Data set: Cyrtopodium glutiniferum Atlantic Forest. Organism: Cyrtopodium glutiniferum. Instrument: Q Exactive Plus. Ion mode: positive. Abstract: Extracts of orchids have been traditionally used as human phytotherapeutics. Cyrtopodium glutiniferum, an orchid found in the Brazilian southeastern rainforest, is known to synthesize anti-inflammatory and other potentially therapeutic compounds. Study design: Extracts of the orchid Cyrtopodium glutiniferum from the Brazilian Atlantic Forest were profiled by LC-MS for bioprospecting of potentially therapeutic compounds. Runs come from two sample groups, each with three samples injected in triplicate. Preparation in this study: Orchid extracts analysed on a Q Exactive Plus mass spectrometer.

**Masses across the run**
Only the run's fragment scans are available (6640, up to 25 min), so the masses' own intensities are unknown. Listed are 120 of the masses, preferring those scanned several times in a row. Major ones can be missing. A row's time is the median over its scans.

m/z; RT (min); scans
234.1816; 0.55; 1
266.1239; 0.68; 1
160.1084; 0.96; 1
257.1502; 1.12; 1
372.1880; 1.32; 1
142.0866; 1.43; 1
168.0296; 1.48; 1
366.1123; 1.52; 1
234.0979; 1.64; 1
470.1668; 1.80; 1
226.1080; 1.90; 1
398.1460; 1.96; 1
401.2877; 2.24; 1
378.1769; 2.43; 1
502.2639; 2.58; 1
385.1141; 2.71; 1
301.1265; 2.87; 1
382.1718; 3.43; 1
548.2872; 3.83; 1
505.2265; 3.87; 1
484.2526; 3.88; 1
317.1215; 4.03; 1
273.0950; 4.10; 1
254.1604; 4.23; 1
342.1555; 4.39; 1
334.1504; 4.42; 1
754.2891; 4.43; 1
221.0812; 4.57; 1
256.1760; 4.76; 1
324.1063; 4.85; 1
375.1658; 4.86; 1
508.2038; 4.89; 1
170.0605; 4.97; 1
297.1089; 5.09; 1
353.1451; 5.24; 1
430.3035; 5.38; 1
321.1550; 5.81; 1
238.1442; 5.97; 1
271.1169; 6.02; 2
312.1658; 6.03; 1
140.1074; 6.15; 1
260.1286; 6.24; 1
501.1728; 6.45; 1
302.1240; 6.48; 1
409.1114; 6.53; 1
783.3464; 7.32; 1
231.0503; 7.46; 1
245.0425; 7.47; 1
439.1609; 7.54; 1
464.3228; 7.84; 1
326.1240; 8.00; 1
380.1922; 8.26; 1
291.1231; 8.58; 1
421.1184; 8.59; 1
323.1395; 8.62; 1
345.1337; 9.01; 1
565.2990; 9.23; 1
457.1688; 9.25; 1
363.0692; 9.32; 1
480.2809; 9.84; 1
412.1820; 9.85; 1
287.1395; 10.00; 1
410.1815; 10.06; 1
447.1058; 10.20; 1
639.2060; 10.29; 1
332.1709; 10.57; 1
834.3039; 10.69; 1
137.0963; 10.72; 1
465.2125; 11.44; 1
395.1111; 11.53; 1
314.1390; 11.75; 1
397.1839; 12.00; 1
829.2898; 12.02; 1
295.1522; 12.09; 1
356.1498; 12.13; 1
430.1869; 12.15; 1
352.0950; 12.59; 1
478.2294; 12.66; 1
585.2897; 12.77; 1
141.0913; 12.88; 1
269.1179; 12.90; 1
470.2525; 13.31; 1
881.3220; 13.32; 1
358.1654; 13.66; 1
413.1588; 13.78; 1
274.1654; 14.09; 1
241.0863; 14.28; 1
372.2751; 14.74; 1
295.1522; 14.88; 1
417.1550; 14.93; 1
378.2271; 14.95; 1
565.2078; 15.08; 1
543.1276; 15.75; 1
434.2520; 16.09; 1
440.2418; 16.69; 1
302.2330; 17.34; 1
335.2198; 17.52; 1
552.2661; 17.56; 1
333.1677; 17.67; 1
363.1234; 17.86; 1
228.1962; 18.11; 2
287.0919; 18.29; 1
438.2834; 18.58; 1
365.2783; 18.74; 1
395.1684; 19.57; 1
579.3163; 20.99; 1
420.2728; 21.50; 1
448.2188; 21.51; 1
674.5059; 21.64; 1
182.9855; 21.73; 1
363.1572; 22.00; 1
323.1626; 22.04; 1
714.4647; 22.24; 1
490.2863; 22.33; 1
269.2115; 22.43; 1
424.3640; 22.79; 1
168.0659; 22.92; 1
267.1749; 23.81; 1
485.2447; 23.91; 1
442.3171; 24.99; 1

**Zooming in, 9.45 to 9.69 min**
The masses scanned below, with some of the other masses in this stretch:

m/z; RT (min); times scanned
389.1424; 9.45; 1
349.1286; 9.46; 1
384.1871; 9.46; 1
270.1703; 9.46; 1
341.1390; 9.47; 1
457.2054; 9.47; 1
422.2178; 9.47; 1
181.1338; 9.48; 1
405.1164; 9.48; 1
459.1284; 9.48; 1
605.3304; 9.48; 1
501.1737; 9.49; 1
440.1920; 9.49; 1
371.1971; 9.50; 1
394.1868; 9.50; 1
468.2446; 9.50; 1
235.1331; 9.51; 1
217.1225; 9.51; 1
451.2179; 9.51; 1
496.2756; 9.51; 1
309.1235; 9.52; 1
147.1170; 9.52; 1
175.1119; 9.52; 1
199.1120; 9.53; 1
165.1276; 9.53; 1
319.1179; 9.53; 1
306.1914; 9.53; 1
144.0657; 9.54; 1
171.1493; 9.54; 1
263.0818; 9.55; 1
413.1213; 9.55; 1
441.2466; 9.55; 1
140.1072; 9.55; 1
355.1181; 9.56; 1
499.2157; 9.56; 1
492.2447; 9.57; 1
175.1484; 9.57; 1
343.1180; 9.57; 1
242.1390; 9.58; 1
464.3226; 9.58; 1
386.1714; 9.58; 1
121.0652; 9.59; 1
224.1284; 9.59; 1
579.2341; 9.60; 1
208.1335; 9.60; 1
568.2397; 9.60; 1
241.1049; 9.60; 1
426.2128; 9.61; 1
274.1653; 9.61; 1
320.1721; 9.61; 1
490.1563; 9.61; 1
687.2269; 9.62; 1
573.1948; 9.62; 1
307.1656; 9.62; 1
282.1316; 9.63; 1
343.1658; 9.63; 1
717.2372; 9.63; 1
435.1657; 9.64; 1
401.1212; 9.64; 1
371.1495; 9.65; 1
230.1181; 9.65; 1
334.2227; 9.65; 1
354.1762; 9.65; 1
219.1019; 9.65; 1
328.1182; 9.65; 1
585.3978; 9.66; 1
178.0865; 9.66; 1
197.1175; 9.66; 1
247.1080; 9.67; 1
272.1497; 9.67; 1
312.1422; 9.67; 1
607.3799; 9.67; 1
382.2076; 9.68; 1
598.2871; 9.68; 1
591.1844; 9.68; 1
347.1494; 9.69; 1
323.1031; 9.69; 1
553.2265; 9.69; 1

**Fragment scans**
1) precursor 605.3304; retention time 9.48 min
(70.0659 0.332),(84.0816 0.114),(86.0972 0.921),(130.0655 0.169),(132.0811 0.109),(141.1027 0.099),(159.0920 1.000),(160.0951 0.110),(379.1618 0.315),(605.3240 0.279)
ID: C29H45N6O8+; most likely C29H44N6O8 as [M+H]+. No structure assigned. Class: Polypeptides.
Assigned peaks:
  70.0659 = C4H8N+
  84.0816 = C5H10N+
  86.0972 = C5H12N+
  130.0655 = C9H8N+
  132.0811 = C9H10N+
  141.1027 = C7H13N2O+
  159.0920 = C10H11N2+

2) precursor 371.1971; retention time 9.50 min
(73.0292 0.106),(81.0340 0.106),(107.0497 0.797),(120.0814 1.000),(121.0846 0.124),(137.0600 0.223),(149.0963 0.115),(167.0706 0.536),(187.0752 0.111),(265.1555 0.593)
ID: Best ion formula, uncertain: C21H27N2O4+.
Assigned peaks:
  73.0292 = C3H5O2+
  81.0340 = C5H5O+
  107.0497 = C7H7O+
  120.0814 = C8H10N+
  137.0600 = C8H9O2+
  149.0963 = C10H13O+
  167.0706 = C9H11O3+
  265.1555 = C14H21N2O3+

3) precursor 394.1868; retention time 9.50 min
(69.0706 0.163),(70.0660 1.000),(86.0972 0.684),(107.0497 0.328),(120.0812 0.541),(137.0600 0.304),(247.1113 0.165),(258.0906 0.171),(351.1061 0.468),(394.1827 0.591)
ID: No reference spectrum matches. No formula scored well. Fragments with one fitting formula: 120.0812 C8H10N+, 107.0497 C7H7O+, 86.0972 C5H12N+, 69.0706 C5H9+. Often a marker: 120.0812 (phenylalanine immonium), 86.0972 (leucine or isoleucine immonium); isomers are possible.

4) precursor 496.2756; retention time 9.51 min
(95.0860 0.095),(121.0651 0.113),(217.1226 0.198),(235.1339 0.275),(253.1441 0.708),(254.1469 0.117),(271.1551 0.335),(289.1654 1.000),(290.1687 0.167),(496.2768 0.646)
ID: C22H42NO11+; most likely C22H38O11 as [M+NH4]+. No structure assigned.
Assigned peaks:
  95.0860 = C7H11+
  121.0651 = C8H9O+
  217.1226 = C14H17O2+
  235.1339 = C14H19O3+
  253.1441 = C14H21O4+
  271.1551 = C14H23O5+
  289.1654 = C14H25O6+
  496.2768 = C22H42NO11+ precursor

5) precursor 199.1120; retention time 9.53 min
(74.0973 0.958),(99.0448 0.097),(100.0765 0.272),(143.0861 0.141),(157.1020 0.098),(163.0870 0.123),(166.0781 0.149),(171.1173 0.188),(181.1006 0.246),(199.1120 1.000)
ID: Ion formula C14H15O+; adduct and structure open. This ion alone may not settle the call.

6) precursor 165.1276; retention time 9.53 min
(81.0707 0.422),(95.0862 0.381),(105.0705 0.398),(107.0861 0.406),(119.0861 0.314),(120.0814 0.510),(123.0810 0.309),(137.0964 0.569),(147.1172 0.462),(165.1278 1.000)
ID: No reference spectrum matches. No formula scored well. Mass differences fit H2O to 147.1172, C2H4 to 137.0964, C3H6 to 123.0810, C2H6O to 119.0861. Fragments with one fitting formula: 147.1172 C11H15+, 137.0964 C9H13O+, 123.0810 C8H11O+, 120.0814 C8H10N+, 119.0861 C9H11+, 107.0861 C8H11+, 105.0705 C8H9+, 95.0862 C7H11+, 81.0707 C6H9+. Often a marker: 120.0814 (phenylalanine immonium); isomers are possible.

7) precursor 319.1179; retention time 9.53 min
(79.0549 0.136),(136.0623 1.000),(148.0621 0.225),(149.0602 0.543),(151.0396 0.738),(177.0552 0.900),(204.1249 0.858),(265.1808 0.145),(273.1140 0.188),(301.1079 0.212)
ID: C17H19O6+; most likely C17H18O6 as [M+H]+. No structure assigned.
Assigned peaks:
  79.0549 = C6H7+
  149.0602 = C9H9O2+
  151.0396 = C8H7O3+
  177.0552 = C10H9O3+
  273.1140 = C16H17O4+ (loss of CH2O2)
  301.1079 = C17H17O5+ (loss of H2O)
Candidates for C17H18O6 [M+H]+, with the chance of each:
  COc1cc(C(=O)C(CO)c2ccc(O)c(OC)c2)ccc1O 11%
  Erone, COc1cc(C(=O)C(CO)Oc2ccccc2OC)ccc1O 11%
  COc1ccc(C(=O)C(O)Cc2ccc(O)c(OC)c2)c(O)c1 4%
  something else 74%

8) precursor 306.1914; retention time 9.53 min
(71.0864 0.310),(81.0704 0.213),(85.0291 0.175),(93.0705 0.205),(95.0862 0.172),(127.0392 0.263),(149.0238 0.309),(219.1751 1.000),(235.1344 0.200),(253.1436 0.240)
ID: Best ion formula, uncertain: C14H28NO6+. This ion alone may not settle the call.
Assigned peaks:
  71.0864 = C5H11+
  81.0704 = C6H9+
  85.0291 = C4H5O2+
  93.0705 = C7H9+
  95.0862 = C7H11+
  127.0392 = C6H7O3+
  149.0238 = C8H5O3+
  235.1344 = C14H19O3+

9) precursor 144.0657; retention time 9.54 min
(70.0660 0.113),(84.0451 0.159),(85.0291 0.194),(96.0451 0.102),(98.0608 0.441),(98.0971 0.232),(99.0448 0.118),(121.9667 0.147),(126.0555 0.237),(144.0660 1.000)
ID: Ion formula C6H10NO3+; adduct and structure open.
Assigned peaks:
  70.0660 = C4H8N+ (loss of C2H2O3)
  84.0451 = C4H6NO+ (loss of C2H4O2)
  85.0291 = C4H5O2+ (loss of C2H5NO)
  96.0451 = C5H6NO+ (loss of CH4O2)
  98.0608 = C5H8NO+ (loss of CH2O2)
  99.0448 = C5H7O2+ (loss of CH3NO)
  126.0555 = C6H8NO2+ (loss of H2O)
  144.0660 = C6H10NO3+ precursor

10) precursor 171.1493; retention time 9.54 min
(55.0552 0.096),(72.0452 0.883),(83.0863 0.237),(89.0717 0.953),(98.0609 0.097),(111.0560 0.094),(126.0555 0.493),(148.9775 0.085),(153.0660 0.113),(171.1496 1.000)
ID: C9H19N2O+; most likely C9H18N2O as [M+H]+. No structure assigned.
Assigned peaks:
  55.0552 = C4H7+
  72.0452 = C3H6NO+ (loss of C6H13N)
  83.0863 = C6H11+ (loss of C3H8N2O)
  89.0717 = C3H9N2O+ (loss of C6H10)
  98.0609 = C5H8NO+ (loss of C4H11N)
  171.1496 = C9H19N2O+ precursor
Candidates for C9H18N2O [M+H]+, with the chance of each:
  3-Cyclohexyl-1,1-dimethylurea, CN(C)C(=O)NC1CCCCC1 20%
  something else 80%

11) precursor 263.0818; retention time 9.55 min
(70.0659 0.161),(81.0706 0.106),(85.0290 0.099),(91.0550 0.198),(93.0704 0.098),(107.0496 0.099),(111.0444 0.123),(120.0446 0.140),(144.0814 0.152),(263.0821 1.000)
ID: Best ion formula, uncertain: C16H11N2O2+.

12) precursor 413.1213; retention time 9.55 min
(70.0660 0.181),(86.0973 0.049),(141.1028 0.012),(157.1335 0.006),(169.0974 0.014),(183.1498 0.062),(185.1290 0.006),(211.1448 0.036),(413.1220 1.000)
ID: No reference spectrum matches. No formula scored well. Fragments with one fitting formula: 141.1028 C7H13N2O+, 86.0973 C5H12N+, 70.0660 C4H8N+. Often a marker: 86.0973 (leucine or isoleucine immonium), 70.0660 (proline immonium); isomers are possible.

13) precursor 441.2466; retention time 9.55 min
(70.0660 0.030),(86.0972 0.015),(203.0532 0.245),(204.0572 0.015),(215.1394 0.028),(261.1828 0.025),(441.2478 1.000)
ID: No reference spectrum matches. No formula scored well. Mass differences fit C6H12O6 to 261.1828. Fragments with one fitting formula: 86.0972 C5H12N+.

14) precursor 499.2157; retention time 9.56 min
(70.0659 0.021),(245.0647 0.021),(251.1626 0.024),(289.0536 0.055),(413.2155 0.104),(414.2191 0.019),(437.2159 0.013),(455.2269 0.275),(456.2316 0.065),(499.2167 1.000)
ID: C22H36NaO11+; most likely C22H36O11 as [M+Na]+. No structure assigned.
Assigned peaks:
  245.0647 = C8H14NaO7+
  251.1626 = C13H24NaO3+
  289.0536 = C9H14NaO9+
  413.2155 = C19H34NaO8+ (loss of C3H2O3)
  437.2159 = C21H34NaO8+ (loss of CH2O3)
  455.2269 = C21H36NaO9+ (loss of CO2)
  499.2167 = C22H36NaO11+ precursor

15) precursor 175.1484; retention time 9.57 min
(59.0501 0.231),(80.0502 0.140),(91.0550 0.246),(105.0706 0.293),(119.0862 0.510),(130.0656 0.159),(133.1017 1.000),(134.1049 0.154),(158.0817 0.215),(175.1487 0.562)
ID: Ion formula C13H19+; adduct and structure open.
Assigned peaks:
  91.0550 = C7H7+ (loss of C6H12)
  105.0706 = C8H9+ (loss of C5H10)
  119.0862 = C9H11+ (loss of C4H8)
  133.1017 = C10H13+ (loss of C3H6)
  175.1487 = C13H19+ precursor

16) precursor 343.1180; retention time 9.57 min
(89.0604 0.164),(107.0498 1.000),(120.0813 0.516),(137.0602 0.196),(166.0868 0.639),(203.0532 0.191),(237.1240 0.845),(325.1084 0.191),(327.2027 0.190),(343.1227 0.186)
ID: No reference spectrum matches. No formula scored well. Mass differences fit H2O to 325.1084. Fragments with one fitting formula: 120.0813 C8H10N+, 107.0498 C7H7O+, 89.0604 C4H9O2+. Often a marker: 120.0813 (phenylalanine immonium), 89.0604 (polyethylene glycol unit); isomers are possible.

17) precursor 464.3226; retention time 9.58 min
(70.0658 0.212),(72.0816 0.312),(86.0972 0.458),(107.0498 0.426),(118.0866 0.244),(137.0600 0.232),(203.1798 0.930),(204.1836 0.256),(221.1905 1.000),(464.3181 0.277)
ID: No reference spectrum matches. No formula scored well. Fragments with one fitting formula: 118.0866 C5H12NO2+, 107.0498 C7H7O+, 86.0972 C5H12N+, 72.0816 C4H10N+, 70.0658 C4H8N+. Often a marker: 86.0972 (leucine or isoleucine immonium), 70.0658 (proline immonium); isomers are possible.

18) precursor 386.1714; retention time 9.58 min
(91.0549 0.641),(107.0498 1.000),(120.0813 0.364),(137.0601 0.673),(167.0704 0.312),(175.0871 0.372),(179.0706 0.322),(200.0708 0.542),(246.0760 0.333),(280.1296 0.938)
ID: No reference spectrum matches. No formula scored well. Fragments with one fitting formula: 120.0813 C8H10N+, 107.0498 C7H7O+, 91.0549 C7H7+. Often a marker: 120.0813 (phenylalanine immonium), 91.0549 (benzyl or tropylium); isomers are possible.

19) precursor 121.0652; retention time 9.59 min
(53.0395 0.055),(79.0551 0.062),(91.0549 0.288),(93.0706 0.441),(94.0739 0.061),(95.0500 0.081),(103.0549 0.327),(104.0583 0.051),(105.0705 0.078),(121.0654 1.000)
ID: Ion formula C8H9O+; adduct and structure open. Class: Benzene and substituted derivatives.
Assigned peaks:
  53.0395 = C4H5+ (loss of C4H4O)
  79.0551 = C6H7+ (loss of C2H2O)
  91.0549 = C7H7+ (loss of CH2O)
  93.0706 = C7H9+ (loss of CO)
  95.0500 = C6H7O+ (loss of C2H2)
  103.0549 = C8H7+ (loss of H2O)
  121.0654 = C8H9O+ precursor

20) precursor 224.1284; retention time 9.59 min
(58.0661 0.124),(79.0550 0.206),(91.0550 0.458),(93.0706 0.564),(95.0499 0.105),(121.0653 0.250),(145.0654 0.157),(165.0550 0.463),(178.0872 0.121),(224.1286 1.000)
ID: Ion formula C12H18NO3+; adduct and structure open.
Assigned peaks:
  58.0661 = C3H8N+
  79.0550 = C6H7+
  91.0550 = C7H7+
  93.0706 = C7H9+
  95.0499 = C6H7O+
  121.0653 = C8H9O+
  145.0654 = C10H9O+
  165.0550 = C9H9O3+ (loss of C3H9N)
  178.0872 = C10H12NO2+ (loss of C2H6O)
  224.1286 = C12H18NO3+ precursor

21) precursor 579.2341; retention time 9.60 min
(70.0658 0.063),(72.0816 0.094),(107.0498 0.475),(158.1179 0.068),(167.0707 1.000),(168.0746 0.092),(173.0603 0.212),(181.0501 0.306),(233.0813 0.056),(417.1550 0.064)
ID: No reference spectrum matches. No formula scored well. Fragments with one fitting formula: 107.0498 C7H7O+, 72.0816 C4H10N+, 70.0658 C4H8N+.

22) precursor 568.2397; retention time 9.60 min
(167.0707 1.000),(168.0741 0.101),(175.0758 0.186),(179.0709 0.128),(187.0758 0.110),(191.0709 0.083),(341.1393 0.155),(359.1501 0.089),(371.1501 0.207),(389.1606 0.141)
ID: Tentatively Scorzonoside, COc1cc(C2Oc3c(OC)cc(C=CCO)cc3C2CO)cc(OC)c1OC1OC(CO)C(O)C(O)C1O or a related isomer (C27H34O12, [M+NH4]+). Class: 2-arylbenzofuran flavonoids.
Assigned peaks:
  167.0707 = C9H11O3+
  175.0758 = C11H11O2+
  179.0709 = C10H11O3+
  187.0758 = C12H11O2+
  191.0709 = C11H11O3+
  341.1393 = C20H21O5+
  359.1501 = C20H23O6+
  371.1501 = C21H23O6+
  389.1606 = C21H25O7+
Candidates for C27H34O12 [M+NH4]+, with the chance of each:
  Scorzonoside, COc1cc(C2Oc3c(OC)cc(C=CCO)cc3C2CO)cc(OC)c1OC1OC(CO)C(O)C(O)C1O 13%
  COc1cc(C2Oc3c(OC)cc(C=CCO)cc3C2COC2OC(CO)C(O)C(O)C2O)cc(OC)c1O 4%
  something else 83%

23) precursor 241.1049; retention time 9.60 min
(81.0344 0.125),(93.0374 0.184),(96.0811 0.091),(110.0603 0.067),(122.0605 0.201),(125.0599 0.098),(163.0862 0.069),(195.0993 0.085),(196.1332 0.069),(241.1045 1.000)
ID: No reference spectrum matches. No formula scored well. Mass differences fit CH2O2 to 195.0993. Fragments with one fitting formula: 122.0605 C7H8NO+, 110.0603 C6H8NO+, 96.0811 C6H10N+.

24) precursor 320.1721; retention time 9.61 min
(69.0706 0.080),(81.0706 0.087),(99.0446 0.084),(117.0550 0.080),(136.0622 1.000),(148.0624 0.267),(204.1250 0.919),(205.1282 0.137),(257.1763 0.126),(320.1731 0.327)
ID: C15H22N5O3+; most likely C15H21N5O3 as [M+H]+. No structure assigned.
Assigned peaks:
  69.0706 = C5H9+
  81.0706 = C6H9+
  99.0446 = C5H7O2+
  117.0550 = C5H9O3+
  136.0622 = C5H6N5+
  148.0624 = C6H6N5+
  204.1250 = C10H14N5+
  320.1731 = C15H22N5O3+ precursor

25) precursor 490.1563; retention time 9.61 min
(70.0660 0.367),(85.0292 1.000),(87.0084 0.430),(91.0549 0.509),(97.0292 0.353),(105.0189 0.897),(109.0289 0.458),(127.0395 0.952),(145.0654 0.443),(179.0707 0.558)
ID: Ion formula C20H28NO13+; adduct and structure open.
Assigned peaks:
  85.0292 = C4H5O2+
  87.0084 = C3H3O3+
  91.0549 = C7H7+
  97.0292 = C5H5O2+
  105.0189 = C3H5O4+
  109.0289 = C6H5O2+
  127.0395 = C6H7O3+
  145.0654 = C10H9O+
  179.0707 = C10H11O3+

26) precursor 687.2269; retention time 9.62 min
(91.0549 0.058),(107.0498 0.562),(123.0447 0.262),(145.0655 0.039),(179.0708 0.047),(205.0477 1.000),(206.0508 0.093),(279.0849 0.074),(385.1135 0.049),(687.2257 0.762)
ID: C32H40NaO15+; most likely C32H40O15 as [M+Na]+. No structure assigned.
Assigned peaks:
  91.0549 = C7H7+
  107.0498 = C7H7O+
  123.0447 = C7H7O2+
  179.0708 = C10H11O3+
  205.0477 = C9H10NaO4+
  279.0849 = C12H16NaO6+
  385.1135 = C15H22NaO10+
  687.2257 = C32H40NaO15+ precursor

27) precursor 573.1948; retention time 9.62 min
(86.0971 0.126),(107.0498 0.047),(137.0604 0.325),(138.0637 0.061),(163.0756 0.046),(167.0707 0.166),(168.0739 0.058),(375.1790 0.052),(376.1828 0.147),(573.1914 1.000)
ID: Comes out with scan 22, and the two masses fit one molecule, C27H34O12, as [M+NH4]+ there and [M+Na]+ here. Without that clue: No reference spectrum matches. No formula scored well. Fragments with one fitting formula: 137.0604 C8H9O2+, 107.0498 C7H7O+, 86.0971 C5H12N+. Often a marker: 86.0971 (leucine or isoleucine immonium); isomers are possible.

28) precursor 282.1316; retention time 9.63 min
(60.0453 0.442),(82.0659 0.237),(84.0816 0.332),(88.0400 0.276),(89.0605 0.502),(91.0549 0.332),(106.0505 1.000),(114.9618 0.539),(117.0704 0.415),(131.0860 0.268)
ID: C12H21NNaO5+; most likely C12H21NO5 as [M+Na]+. No structure assigned. Class: Carboxylic acids and derivatives. This ion alone may not settle the call.
Assigned peaks:
  60.0453 = C2H6NO+
  82.0659 = C5H8N+
  84.0816 = C5H10N+
  88.0400 = C3H6NO2+
  89.0605 = C4H9O2+
  91.0549 = C7H7+
  106.0505 = C3H8NO3+
  117.0704 = C9H9+
  131.0860 = C10H11+

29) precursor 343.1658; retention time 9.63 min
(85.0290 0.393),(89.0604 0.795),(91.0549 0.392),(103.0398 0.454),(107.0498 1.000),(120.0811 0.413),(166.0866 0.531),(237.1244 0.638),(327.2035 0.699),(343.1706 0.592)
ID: C19H23N2O4+; most likely C19H22N2O4 as [M+H]+. No structure assigned.
Assigned peaks:
  85.0290 = C4H5O2+
  91.0549 = C7H7+
  103.0398 = C4H7O3+
  107.0498 = C7H7O+
  120.0811 = C8H10N+
  166.0866 = C9H12NO2+
  237.1244 = C12H17N2O3+
  343.1706 = C19H23N2O4+ precursor

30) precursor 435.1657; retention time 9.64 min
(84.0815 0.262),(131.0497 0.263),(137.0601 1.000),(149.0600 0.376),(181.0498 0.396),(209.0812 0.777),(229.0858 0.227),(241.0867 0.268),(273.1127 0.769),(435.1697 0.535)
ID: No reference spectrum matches. No formula scored well. Mass differences fit C6H10O5 to 273.1127. Fragments with one fitting formula: 84.0815 C5H10N+. Often a marker: 84.0815 (lysine or pipecolate immonium); isomers are possible.

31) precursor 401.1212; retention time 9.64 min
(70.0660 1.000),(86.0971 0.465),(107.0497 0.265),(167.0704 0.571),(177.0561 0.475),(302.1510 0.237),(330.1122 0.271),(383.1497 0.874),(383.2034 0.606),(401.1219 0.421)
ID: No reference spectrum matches. No formula scored well. Fragments with one fitting formula: 107.0497 C7H7O+, 86.0971 C5H12N+, 70.0660 C4H8N+. Often a marker: 86.0971 (leucine or isoleucine immonium), 70.0660 (proline immonium); isomers are possible.

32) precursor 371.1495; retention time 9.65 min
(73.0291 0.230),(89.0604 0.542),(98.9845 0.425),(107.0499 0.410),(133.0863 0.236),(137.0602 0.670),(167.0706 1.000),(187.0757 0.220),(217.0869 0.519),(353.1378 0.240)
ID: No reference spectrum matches. No formula scored well. Fragments with one fitting formula: 133.0863 C6H13O3+, 107.0499 C7H7O+, 89.0604 C4H9O2+, 73.0291 C3H5O2+. Often a marker: 133.0863 (polyethylene glycol unit), 89.0604 (polyethylene glycol unit); isomers are possible.

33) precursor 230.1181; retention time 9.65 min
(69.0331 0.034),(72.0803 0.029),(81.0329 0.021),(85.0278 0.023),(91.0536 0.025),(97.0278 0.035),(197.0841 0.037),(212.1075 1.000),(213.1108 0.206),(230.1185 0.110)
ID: C14H16NO2+; most likely C14H15NO2 as [M+H]+. No structure assigned.
Assigned peaks:
  212.1075 = C14H14NO+ (loss of H2O)
  230.1185 = C14H16NO2+ precursor
Candidates for C14H15NO2 [M+H]+, with the chance of each:
  4-[(2-hydroxy-2-phenylethyl)amino]phenol, Oc1ccc(NCC(O)c2ccccc2)cc1 19%
  something else 81%

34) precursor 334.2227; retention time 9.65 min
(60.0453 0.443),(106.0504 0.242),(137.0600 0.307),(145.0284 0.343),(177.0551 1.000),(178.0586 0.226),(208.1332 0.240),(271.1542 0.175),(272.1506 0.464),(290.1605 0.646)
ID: Best ion formula, uncertain: C16H32NO6+. The call may need more than this one scan.
Assigned peaks:
  137.0600 = C8H9O2+
  145.0284 = C9H5O2+
  177.0551 = C10H9O3+
  272.1506 = C13H22NO5+
  290.1605 = C13H24NO6+ (loss of C3H8)

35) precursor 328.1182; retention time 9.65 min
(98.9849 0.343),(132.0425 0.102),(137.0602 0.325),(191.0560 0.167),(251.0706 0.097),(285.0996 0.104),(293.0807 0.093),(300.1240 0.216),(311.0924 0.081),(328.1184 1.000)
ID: Best ion formula, uncertain: C18H18NO5+.
Assigned peaks:
  137.0602 = C8H9O2+
  251.0706 = C16H11O3+ (loss of C2H7NO2)
  300.1240 = C17H18NO4+ (loss of CO)
  311.0924 = C18H15O5+ (loss of NH3)
  328.1184 = C18H18NO5+ precursor

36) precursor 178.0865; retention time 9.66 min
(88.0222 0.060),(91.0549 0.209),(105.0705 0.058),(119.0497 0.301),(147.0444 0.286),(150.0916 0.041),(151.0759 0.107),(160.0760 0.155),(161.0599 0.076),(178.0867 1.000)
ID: Ion formula C10H12NO2+; adduct and structure open.
Assigned peaks:
  91.0549 = C7H7+ (loss of C3H5NO2)
  105.0705 = C8H9+ (loss of C2H3NO2)
  119.0497 = C8H7O+ (loss of C2H5NO)
  147.0444 = C9H7O2+ (loss of CH5N)
  150.0916 = C9H12NO+ (loss of CO)
  151.0759 = C9H11O2+ (loss of HCN)
  160.0760 = C10H10NO+ (loss of H2O)
  161.0599 = C10H9O2+ (loss of NH3)
  178.0867 = C10H12NO2+ precursor

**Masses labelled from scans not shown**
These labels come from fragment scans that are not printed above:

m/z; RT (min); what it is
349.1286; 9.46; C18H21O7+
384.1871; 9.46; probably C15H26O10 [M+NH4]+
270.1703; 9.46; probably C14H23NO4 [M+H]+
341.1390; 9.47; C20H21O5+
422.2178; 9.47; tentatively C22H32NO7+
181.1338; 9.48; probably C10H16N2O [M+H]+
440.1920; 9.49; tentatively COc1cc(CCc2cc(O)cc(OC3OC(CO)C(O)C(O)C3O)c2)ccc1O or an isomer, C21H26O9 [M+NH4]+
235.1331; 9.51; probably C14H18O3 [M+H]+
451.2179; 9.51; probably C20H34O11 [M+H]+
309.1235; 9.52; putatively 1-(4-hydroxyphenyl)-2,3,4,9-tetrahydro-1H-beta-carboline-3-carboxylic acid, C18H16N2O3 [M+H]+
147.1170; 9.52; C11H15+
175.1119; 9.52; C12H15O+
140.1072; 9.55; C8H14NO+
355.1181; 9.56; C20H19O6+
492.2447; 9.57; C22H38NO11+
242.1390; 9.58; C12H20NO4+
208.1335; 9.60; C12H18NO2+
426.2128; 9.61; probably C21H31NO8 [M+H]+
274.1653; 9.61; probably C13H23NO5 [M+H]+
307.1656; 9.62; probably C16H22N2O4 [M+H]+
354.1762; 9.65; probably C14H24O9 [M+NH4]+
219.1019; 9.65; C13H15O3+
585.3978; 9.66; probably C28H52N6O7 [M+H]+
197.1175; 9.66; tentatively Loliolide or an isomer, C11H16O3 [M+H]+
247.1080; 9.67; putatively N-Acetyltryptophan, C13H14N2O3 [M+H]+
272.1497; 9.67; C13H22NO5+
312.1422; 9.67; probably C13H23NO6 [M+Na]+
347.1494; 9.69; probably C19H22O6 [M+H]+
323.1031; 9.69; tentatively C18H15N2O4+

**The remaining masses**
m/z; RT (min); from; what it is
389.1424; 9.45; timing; probably [M+Na]+ of the molecule that gives 384.1871 (C15H26O10)
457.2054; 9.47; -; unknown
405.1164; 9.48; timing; probably [M+K]+ of the molecule that gives 384.1871 (C15H26O10)
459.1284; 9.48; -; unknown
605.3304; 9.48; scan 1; probably C29H44N6O8 [M+H]+
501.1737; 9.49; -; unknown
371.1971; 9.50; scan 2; tentatively C21H27N2O4+
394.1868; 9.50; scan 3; unknown
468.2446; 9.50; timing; probably [M+NH4]+ of the molecule that gives 451.2179 (C20H34O11)
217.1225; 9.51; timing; probably [M+H-H2O]+ of the molecule that gives 235.1331 (C14H18O3)
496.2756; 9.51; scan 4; probably C22H38O11 [M+NH4]+
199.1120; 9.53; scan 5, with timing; probably [M+H-2H2O]+ of the molecule that gives 235.1331 (C14H18O3)
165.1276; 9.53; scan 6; unknown
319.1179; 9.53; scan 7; probably C17H18O6 [M+H]+
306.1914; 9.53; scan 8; tentatively C14H28NO6+
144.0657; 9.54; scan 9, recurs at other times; C6H10NO3+ (perhaps background, or a peak's tail)
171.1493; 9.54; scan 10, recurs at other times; probably C9H18N2O [M+H]+ (perhaps background, or a peak's tail)
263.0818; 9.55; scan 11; tentatively C16H11N2O2+
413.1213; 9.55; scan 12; unknown
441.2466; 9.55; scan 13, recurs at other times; unknown (perhaps background, or a peak's tail)
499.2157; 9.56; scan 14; probably C22H36O11 [M+Na]+
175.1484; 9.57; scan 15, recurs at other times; C13H19+ (perhaps background, or a peak's tail)
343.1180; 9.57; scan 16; unknown
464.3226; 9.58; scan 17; unknown
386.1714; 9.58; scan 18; unknown
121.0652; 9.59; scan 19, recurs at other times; C8H9O+ (perhaps background, or a peak's tail)
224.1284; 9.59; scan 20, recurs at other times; C12H18NO3+ (perhaps background, or a peak's tail)
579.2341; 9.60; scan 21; unknown
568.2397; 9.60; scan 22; tentatively Scorzonoside or an isomer, C27H34O12 [M+NH4]+
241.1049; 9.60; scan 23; unknown
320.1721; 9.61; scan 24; probably C15H21N5O3 [M+H]+
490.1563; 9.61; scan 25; C20H28NO13+
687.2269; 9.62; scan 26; probably C32H40O15 [M+Na]+
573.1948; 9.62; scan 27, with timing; probably [M+Na]+ of the molecule that gives 568.2397 (tentatively Scorzonoside or an isomer)
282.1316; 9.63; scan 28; probably C12H21NO5 [M+Na]+
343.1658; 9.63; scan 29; probably C19H22N2O4 [M+H]+
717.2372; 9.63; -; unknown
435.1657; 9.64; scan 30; unknown
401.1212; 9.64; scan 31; unknown
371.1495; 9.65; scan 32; unknown
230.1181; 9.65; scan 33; probably C14H15NO2 [M+H]+
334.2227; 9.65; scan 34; tentatively C16H32NO6+
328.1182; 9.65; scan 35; tentatively C18H18NO5+
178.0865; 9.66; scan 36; C10H12NO2+
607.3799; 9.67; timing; probably [M+Na]+ of the molecule that gives 585.3978 (C28H52N6O7)
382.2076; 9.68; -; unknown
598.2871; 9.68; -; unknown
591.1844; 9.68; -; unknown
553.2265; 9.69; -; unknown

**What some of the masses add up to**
- At 9.46 min, 3 masses probably come from one molecule, C15H26O10: 384.1871 [M+NH4]+, 389.1424 [M+Na]+ and 405.1164 [M+K]+.
- At 9.51 min, 3 masses probably come from one molecule, C14H18O3: 235.1331 [M+H]+, 217.1225 [M+H-H2O]+ and 199.1120 [M+H-2H2O]+.
- At 9.51 min, 2 masses probably come from one molecule, C20H34O11: 451.2179 [M+H]+ and 468.2446 [M+NH4]+.
- At 9.60 min, 2 masses probably come from one molecule, tentatively Scorzonoside or an isomer (C27H34O12): 568.2397 [M+NH4]+ and 573.1948 [M+Na]+.
- At 9.66 min, 2 masses probably come from one molecule, C28H52N6O7: 585.3978 [M+H]+ and 607.3799 [M+Na]+.